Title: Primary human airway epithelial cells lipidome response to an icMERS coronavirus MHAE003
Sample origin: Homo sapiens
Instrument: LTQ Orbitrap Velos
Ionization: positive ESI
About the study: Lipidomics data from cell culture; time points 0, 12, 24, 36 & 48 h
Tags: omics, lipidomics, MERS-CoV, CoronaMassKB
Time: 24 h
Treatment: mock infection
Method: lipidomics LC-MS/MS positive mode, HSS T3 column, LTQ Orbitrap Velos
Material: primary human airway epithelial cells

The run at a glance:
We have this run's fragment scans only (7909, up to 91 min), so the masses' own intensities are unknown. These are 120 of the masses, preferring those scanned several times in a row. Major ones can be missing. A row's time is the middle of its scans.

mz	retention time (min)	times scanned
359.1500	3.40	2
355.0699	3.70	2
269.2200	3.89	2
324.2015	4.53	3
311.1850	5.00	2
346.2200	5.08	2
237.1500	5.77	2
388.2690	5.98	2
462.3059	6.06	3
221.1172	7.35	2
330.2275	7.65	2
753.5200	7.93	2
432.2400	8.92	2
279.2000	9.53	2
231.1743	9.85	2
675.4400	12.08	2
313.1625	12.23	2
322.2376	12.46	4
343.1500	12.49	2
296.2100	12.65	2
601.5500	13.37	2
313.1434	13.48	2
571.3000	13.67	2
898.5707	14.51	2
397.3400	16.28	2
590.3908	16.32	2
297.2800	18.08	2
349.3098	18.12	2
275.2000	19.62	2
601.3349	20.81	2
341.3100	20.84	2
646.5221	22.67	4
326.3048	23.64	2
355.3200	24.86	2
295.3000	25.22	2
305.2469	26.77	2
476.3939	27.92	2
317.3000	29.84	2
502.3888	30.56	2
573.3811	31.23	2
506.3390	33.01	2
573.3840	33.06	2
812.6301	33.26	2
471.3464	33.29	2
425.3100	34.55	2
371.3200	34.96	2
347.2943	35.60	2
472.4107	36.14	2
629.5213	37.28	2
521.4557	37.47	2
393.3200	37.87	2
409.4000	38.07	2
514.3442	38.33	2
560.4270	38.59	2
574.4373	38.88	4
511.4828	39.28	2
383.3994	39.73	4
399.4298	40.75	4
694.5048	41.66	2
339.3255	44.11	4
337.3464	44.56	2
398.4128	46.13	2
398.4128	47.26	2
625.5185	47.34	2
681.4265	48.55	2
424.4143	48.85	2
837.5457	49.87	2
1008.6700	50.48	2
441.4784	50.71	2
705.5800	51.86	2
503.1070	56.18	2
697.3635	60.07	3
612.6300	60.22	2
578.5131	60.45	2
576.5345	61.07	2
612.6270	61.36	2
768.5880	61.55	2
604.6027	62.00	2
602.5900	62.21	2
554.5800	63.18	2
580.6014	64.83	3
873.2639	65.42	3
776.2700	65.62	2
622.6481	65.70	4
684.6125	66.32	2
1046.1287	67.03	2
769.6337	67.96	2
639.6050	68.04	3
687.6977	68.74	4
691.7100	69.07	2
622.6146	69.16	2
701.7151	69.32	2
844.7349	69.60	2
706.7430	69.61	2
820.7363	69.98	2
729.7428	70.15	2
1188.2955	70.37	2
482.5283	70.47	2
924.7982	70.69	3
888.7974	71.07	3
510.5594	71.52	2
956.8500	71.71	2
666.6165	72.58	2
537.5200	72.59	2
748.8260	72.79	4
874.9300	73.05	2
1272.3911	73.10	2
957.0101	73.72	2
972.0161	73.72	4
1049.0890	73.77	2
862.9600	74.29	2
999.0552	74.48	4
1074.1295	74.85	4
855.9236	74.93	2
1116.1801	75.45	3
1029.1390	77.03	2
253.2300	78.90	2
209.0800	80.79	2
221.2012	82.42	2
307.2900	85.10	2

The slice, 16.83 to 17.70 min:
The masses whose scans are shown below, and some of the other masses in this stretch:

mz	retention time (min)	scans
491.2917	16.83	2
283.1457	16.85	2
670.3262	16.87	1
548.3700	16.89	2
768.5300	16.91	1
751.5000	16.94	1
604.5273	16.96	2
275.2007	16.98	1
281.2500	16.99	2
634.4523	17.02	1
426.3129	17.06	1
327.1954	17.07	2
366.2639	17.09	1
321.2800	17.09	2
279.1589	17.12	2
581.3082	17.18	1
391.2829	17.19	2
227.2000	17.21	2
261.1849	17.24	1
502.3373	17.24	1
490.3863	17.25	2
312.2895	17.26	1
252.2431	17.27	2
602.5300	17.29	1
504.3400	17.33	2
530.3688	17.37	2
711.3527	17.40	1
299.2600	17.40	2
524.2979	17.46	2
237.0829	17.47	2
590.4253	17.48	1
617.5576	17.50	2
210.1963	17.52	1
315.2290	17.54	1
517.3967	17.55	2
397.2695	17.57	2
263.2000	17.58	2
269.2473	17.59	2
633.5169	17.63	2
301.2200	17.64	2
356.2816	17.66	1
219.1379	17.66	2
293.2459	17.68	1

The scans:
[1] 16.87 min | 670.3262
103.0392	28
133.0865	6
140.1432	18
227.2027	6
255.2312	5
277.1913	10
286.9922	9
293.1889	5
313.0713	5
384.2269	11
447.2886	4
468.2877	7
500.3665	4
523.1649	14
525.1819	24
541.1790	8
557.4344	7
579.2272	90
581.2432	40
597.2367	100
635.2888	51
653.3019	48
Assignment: Mass differences fit NH3 to 653.3019, H2O + NH3 to 635.2888. Low-mass fragments fit 140.1432 C9H18N+, 133.0865 C6H13O3+, 103.0392 C4H7O3+.

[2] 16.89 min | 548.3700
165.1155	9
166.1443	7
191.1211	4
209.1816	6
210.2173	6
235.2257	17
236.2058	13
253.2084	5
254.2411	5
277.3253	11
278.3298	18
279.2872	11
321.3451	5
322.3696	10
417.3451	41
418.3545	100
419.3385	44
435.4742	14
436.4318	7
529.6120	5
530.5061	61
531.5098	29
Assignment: Ion formula probably C28H55NO7P+.

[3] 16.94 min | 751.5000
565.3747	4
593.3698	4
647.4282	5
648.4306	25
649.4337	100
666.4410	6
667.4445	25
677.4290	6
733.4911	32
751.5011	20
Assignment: Mass differences fit H2O to 733.4911. Tentative formulas, best first: C41H72N2O8P+, score 0.44; C43H67N4O7+, score 0.19.

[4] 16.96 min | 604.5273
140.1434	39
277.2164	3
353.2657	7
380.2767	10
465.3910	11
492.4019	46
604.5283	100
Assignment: Reads as inorganic or metal-containing ion. This scan alone may not settle the call. Estimated probability 0.78.

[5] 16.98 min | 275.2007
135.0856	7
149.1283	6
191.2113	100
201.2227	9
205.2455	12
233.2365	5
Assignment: Ion formula probably C18H27O2+. This scan alone may not settle the call. Some main peaks are unassigned, so the spectrum may be mixed.

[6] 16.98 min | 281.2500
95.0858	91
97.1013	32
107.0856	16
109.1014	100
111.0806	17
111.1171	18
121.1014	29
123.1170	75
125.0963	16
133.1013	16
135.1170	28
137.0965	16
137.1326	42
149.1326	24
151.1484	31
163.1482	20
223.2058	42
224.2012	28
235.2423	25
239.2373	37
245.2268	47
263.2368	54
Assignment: Not annotated.

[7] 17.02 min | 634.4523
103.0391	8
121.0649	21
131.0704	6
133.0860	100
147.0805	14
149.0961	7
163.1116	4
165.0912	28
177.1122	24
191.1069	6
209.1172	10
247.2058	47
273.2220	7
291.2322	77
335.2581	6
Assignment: [M+NH4]+ of C33H60O10; best candidate, uncertain: Nonoxynol-9, CCCCCCCCCc1ccc(OCCOCCOCCOCCOCCOCCOCCOCCOCCO)cc1. Estimated probability 0.52. Class: Phenol ethers.
Possible structures for C33H60O10 [M+NH4]+ (probability): 52% Nonoxynol-9, CCCCCCCCCc1ccc(OCCOCCOCCOCCOCCOCCOCCOCCOCCO)cc1; 7% CCC(C)CCC(CC)c1ccc(OCCOCCOCCOCCOCCOCCOCCOCCOCCO)cc1; 6% CCC(C)CC(C)(CC)c1ccc(OCCOCCOCCOCCOCCOCCOCCOCCOCCO)cc1; 5% CCCCCCC(C)(C)c1ccc(OCCOCCOCCOCCOCCOCCOCCOCCOCCO)cc1; 30% not listed
Fragment ions: 103.0391 C4H7O3+; 121.0649 C8H9O+; 131.0704 C6H11O3+; 133.0860 C6H13O3+; 147.0805 C10H11O+; 149.0961 C10H13O+; 163.1116 C11H15O+; 165.0912 C10H13O2+; 177.1122 C8H17O4+; 191.1069 C12H15O2+; 209.1172 C12H17O3+; 247.2058 C17H27O+; 273.2220 C19H29O+; 291.2322 C19H31O2+; 335.2581 C21H35O3+

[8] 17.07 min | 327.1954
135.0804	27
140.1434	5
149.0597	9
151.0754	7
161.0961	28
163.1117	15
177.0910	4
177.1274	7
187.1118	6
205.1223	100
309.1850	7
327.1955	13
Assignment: Ion formula C21H27O3+; adduct and structure open. Estimated probability 0.99.
Fragment ions: 135.0804 C9H11O+; 149.0597 C9H9O2+; 151.0754 C9H11O2+; 161.0961 C11H13O+; 163.1117 C11H15O+; 177.0910 C11H13O2+; 177.1274 C12H17O+; 187.1118 C13H15O+; 205.1223 C13H17O2+; 309.1850 C21H25O2+; 327.1955 precursor

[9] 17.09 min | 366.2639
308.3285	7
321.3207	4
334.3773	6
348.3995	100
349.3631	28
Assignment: Ion formula probably C21H36NO4+. This scan alone may not settle the call. Some main peaks are unassigned, so the spectrum may be mixed.

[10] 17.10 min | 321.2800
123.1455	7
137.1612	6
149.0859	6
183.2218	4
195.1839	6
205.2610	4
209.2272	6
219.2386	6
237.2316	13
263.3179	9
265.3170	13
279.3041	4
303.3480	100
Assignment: Ion formula probably C21H37O2+. This scan alone may not settle the call. Some main peaks are unassigned, so the spectrum may be mixed.

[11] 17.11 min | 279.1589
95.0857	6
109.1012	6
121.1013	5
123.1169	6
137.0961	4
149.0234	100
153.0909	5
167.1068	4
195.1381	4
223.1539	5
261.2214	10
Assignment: Ion C16H23O4+, likely [M+H]+ of C16H22O4; structure open. Estimated probability 0.90. Class: Benzene and substituted derivatives.
Fragment ions: 95.0857 C7H11+; 109.1012 C8H13+; 121.1013 C9H13+; 123.1169 C9H15+; 137.0961 C9H13O+; 149.0234 C8H5O3+; 153.0909 C9H13O2+; 167.1068 C10H15O2+; 195.1381 C12H19O2+

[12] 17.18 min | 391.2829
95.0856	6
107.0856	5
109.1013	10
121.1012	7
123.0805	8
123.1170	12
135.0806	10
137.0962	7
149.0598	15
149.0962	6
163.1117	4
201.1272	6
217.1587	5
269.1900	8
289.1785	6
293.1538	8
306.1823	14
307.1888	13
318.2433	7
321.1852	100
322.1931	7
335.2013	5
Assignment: Low-mass fragments fit 123.1170 C9H15+, 121.1012 C9H13+, 109.1013 C8H13+, 95.0856 C7H11+.

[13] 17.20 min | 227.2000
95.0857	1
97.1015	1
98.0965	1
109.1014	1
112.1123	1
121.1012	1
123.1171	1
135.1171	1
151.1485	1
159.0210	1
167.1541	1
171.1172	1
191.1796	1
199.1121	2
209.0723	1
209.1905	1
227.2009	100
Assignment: Ion C14H27O2+, likely [M+H]+ of C14H26O2; structure open. Estimated probability 0.93.
Fragment ions: 95.0857 C7H11+; 97.1015 C7H13+; 109.1014 C8H13+; 121.1012 C9H13+; 123.1171 C9H15+; 151.1485 C11H19+; 191.1796 C14H23+; 209.1905 C14H25O+; 227.2009 precursor

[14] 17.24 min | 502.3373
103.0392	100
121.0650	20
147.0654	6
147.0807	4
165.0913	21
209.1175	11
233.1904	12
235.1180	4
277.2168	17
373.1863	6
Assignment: [M+NH4]+ of C26H44O8; best candidate, uncertain: CC(C)(C)CC(C)(C)c1ccc(OCCOCCOCCOCCOCCOCC(=O)O)cc1. Estimated probability 0.68. Class: Benzene and substituted derivatives.
Possible structures for C26H44O8 [M+NH4]+ (probability): 68% CC(C)(C)CC(C)(C)c1ccc(OCCOCCOCCOCCOCCOCC(=O)O)cc1; 5% CCCCCC(C)(C)c1ccc(OCCOCCOCCOCCOCCOCC(=O)O)cc1; 4% CCCCCCCCc1ccc(OCCOCCOCCOCCOCCOCC(=O)O)cc1; 23% not listed
Fragment ions: 103.0392 C4H7O3+; 121.0650 C8H9O+; 147.0654 C6H11O4+; 147.0807 C10H11O+; 165.0913 C10H13O2+; 209.1175 C12H17O3+; 233.1904 C16H25O+; 235.1180 C10H19O6+; 277.2168 C18H29O2+; 373.1863 C18H29O8+

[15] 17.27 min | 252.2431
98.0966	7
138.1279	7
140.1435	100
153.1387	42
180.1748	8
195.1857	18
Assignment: Ion C15H30N3+, likely [M+H]+ of C15H29N3; structure open. Estimated probability 0.98.
Fragment ions: 98.0966 C6H12N+; 138.1279 C9H16N+; 140.1435 C9H18N+; 153.1387 C9H17N2+; 180.1748 C12H22N+; 195.1857 C12H23N2+

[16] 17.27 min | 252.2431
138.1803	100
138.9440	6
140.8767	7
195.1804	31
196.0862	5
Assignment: Ion formula C15H30N3+; adduct and structure open. This scan alone may not settle the call. Some main peaks are unassigned, so the spectrum may be mixed.

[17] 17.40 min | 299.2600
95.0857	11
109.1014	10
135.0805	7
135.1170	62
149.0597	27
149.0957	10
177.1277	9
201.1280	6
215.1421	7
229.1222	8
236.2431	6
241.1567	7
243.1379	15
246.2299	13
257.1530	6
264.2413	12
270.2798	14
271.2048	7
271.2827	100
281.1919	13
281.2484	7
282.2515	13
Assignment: Ion formula probably C18H35O3+.

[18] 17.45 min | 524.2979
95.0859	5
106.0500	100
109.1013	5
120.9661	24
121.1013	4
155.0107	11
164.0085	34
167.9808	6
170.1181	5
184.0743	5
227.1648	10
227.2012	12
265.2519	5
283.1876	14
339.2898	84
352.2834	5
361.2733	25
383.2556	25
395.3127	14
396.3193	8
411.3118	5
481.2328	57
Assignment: Ion C24H47NO9P+, likely [M+H]+ of C24H46NO9P; structure open. Estimated probability 0.95. Class: Glycerophospholipids.
Fragment ions: 95.0859 C7H11+; 106.0500 C3H8NO3+; 109.1013 C8H13+; 121.1013 C9H13+; 155.0107 C3H8O5P+; 170.1181 C9H16NO2+; 184.0743 C5H15NO4P+; 227.1648 C13H23O3+; 227.2012 C14H27O2+; 265.2519 C18H33O+; 339.2898 C21H39O3+; 352.2834 C21H38NO3+; 361.2733 C23H37O3+; 383.2556 C18H40O6P+

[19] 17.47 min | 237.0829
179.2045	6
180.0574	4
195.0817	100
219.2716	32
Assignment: Reads as inorganic or metal-containing ion. This scan alone may not settle the call. Estimated probability 0.91.

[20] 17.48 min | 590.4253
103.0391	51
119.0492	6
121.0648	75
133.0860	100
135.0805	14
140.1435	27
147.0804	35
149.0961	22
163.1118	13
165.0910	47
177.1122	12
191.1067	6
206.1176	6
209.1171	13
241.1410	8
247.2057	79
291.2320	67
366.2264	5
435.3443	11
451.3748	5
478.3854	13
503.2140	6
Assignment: Ion formula C31H60NO9+; adduct and structure open. Estimated probability 0.99.
Fragment ions: 103.0391 C4H7O3+; 119.0492 C8H7O+; 121.0648 C8H9O+; 135.0805 C9H11O+; 147.0804 C10H11O+; 149.0961 C10H13O+; 163.1118 C11H15O+; 165.0910 C10H13O2+; 191.1067 C12H15O2+; 206.1176 C12H16NO2+; 209.1171 C12H17O3+; 247.2057 C17H27O+; 291.2320 C19H31O2+

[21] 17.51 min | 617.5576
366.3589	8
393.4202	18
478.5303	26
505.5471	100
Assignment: Reads as inorganic or metal-containing ion. This scan alone may not settle the call. Estimated probability 0.78.

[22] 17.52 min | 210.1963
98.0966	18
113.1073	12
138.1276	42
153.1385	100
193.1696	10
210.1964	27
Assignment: Ion C12H24N3+, likely [M+H]+ of C12H23N3; structure open. Estimated probability 0.85.
Fragment ions: 98.0966 C6H12N+; 113.1073 C6H13N2+; 138.1276 C9H16N+; 153.1385 C9H17N2+; 193.1696 C12H21N2+; 210.1964 precursor

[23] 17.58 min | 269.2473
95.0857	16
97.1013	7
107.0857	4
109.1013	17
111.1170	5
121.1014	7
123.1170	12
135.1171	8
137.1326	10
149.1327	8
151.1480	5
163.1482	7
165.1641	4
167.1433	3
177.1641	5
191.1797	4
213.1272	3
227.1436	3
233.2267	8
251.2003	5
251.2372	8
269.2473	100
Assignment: Ion formula C17H33O2+; adduct and structure open. Estimated probability 1.00.
Fragment ions: 95.0857 C7H11+; 97.1013 C7H13+; 107.0857 C8H11+; 109.1013 C8H13+; 111.1170 C8H15+; 121.1014 C9H13+; 123.1170 C9H15+; 135.1171 C10H15+; 137.1326 C10H17+; 151.1480 C11H19+; 165.1641 C12H21+; 167.1433 C11H19O+; 191.1797 C14H23+; 233.2267 C17H29+; 251.2372 C17H31O+; 269.2473 precursor

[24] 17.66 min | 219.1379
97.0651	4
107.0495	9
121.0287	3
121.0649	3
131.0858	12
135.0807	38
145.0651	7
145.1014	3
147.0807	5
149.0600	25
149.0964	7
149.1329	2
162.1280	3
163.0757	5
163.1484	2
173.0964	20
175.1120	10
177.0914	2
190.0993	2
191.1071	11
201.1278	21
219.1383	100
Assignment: Ion formula C14H19O2+; adduct and structure open. Estimated probability 0.99.
Fragment ions: 97.0651 C6H9O+; 107.0495 C7H7O+; 121.0287 C7H5O2+; 121.0649 C8H9O+; 131.0858 C10H11+; 135.0807 C9H11O+; 145.0651 C10H9O+; 145.1014 C11H13+; 147.0807 C10H11O+; 149.0600 C9H9O2+; 149.0964 C10H13O+; 149.1329 C11H17+; 163.0757 C10H11O2+; 163.1484 C12H19+; 173.0964 C12H13O+; 175.1120 C12H15O+; 177.0914 C11H13O2+; 191.1071 C12H15O2+; 201.1278 C14H17O+; 219.1383 precursor

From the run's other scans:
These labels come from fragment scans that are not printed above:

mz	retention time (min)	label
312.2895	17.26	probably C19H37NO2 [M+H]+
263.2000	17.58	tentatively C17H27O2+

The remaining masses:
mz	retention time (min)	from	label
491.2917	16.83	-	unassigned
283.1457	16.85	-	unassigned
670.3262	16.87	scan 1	unassigned
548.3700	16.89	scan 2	tentatively C28H55NO7P+
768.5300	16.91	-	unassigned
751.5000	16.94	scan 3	unassigned
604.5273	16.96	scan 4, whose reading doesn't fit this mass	unassigned
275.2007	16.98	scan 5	tentatively C18H27O2+ (the spectrum may be mixed)
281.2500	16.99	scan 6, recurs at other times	unassigned (perhaps background, or a peak's tail)
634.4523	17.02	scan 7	tentatively Nonoxynol-9, C33H60O10 [M+NH4]+, usually a lab contaminant
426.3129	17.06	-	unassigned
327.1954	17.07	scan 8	C21H27O3+
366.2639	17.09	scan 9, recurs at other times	tentatively C21H36NO4+ (the spectrum may be mixed) (perhaps background, or a peak's tail)
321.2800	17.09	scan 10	tentatively C21H37O2+ (the spectrum may be mixed)
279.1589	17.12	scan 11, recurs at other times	probably C16H22O4 [M+H]+ (perhaps background, or a peak's tail)
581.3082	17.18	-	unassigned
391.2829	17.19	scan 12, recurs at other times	unassigned (perhaps background, or a peak's tail)
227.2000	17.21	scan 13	probably C14H26O2 [M+H]+
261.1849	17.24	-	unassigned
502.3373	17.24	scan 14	tentatively CC(C)(C)CC(C)(C)c1ccc(OCCOCCOCCOCCOCCOCC(=O)O)cc1, C26H44O8 [M+NH4]+, usually a lab contaminant
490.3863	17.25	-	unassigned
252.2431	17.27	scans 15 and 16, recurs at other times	probably C15H29N3 [M+H]+ (perhaps background, or a peak's tail)
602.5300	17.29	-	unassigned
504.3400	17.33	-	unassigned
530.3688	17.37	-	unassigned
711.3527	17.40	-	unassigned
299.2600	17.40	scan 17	tentatively C18H35O3+
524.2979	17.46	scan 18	probably C24H46NO9P [M+H]+
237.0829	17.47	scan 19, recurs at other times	probably an inorganic or metal-containing ion (perhaps background, or a peak's tail)
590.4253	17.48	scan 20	C31H60NO9+
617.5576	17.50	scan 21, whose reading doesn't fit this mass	unassigned
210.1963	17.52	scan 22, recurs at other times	probably C12H23N3 [M+H]+ (perhaps background, or a peak's tail)
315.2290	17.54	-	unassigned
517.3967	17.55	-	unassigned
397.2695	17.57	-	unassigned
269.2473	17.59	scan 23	C17H33O2+
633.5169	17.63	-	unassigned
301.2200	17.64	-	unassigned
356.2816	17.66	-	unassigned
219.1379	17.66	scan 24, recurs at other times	C14H19O2+ (perhaps background, or a peak's tail)
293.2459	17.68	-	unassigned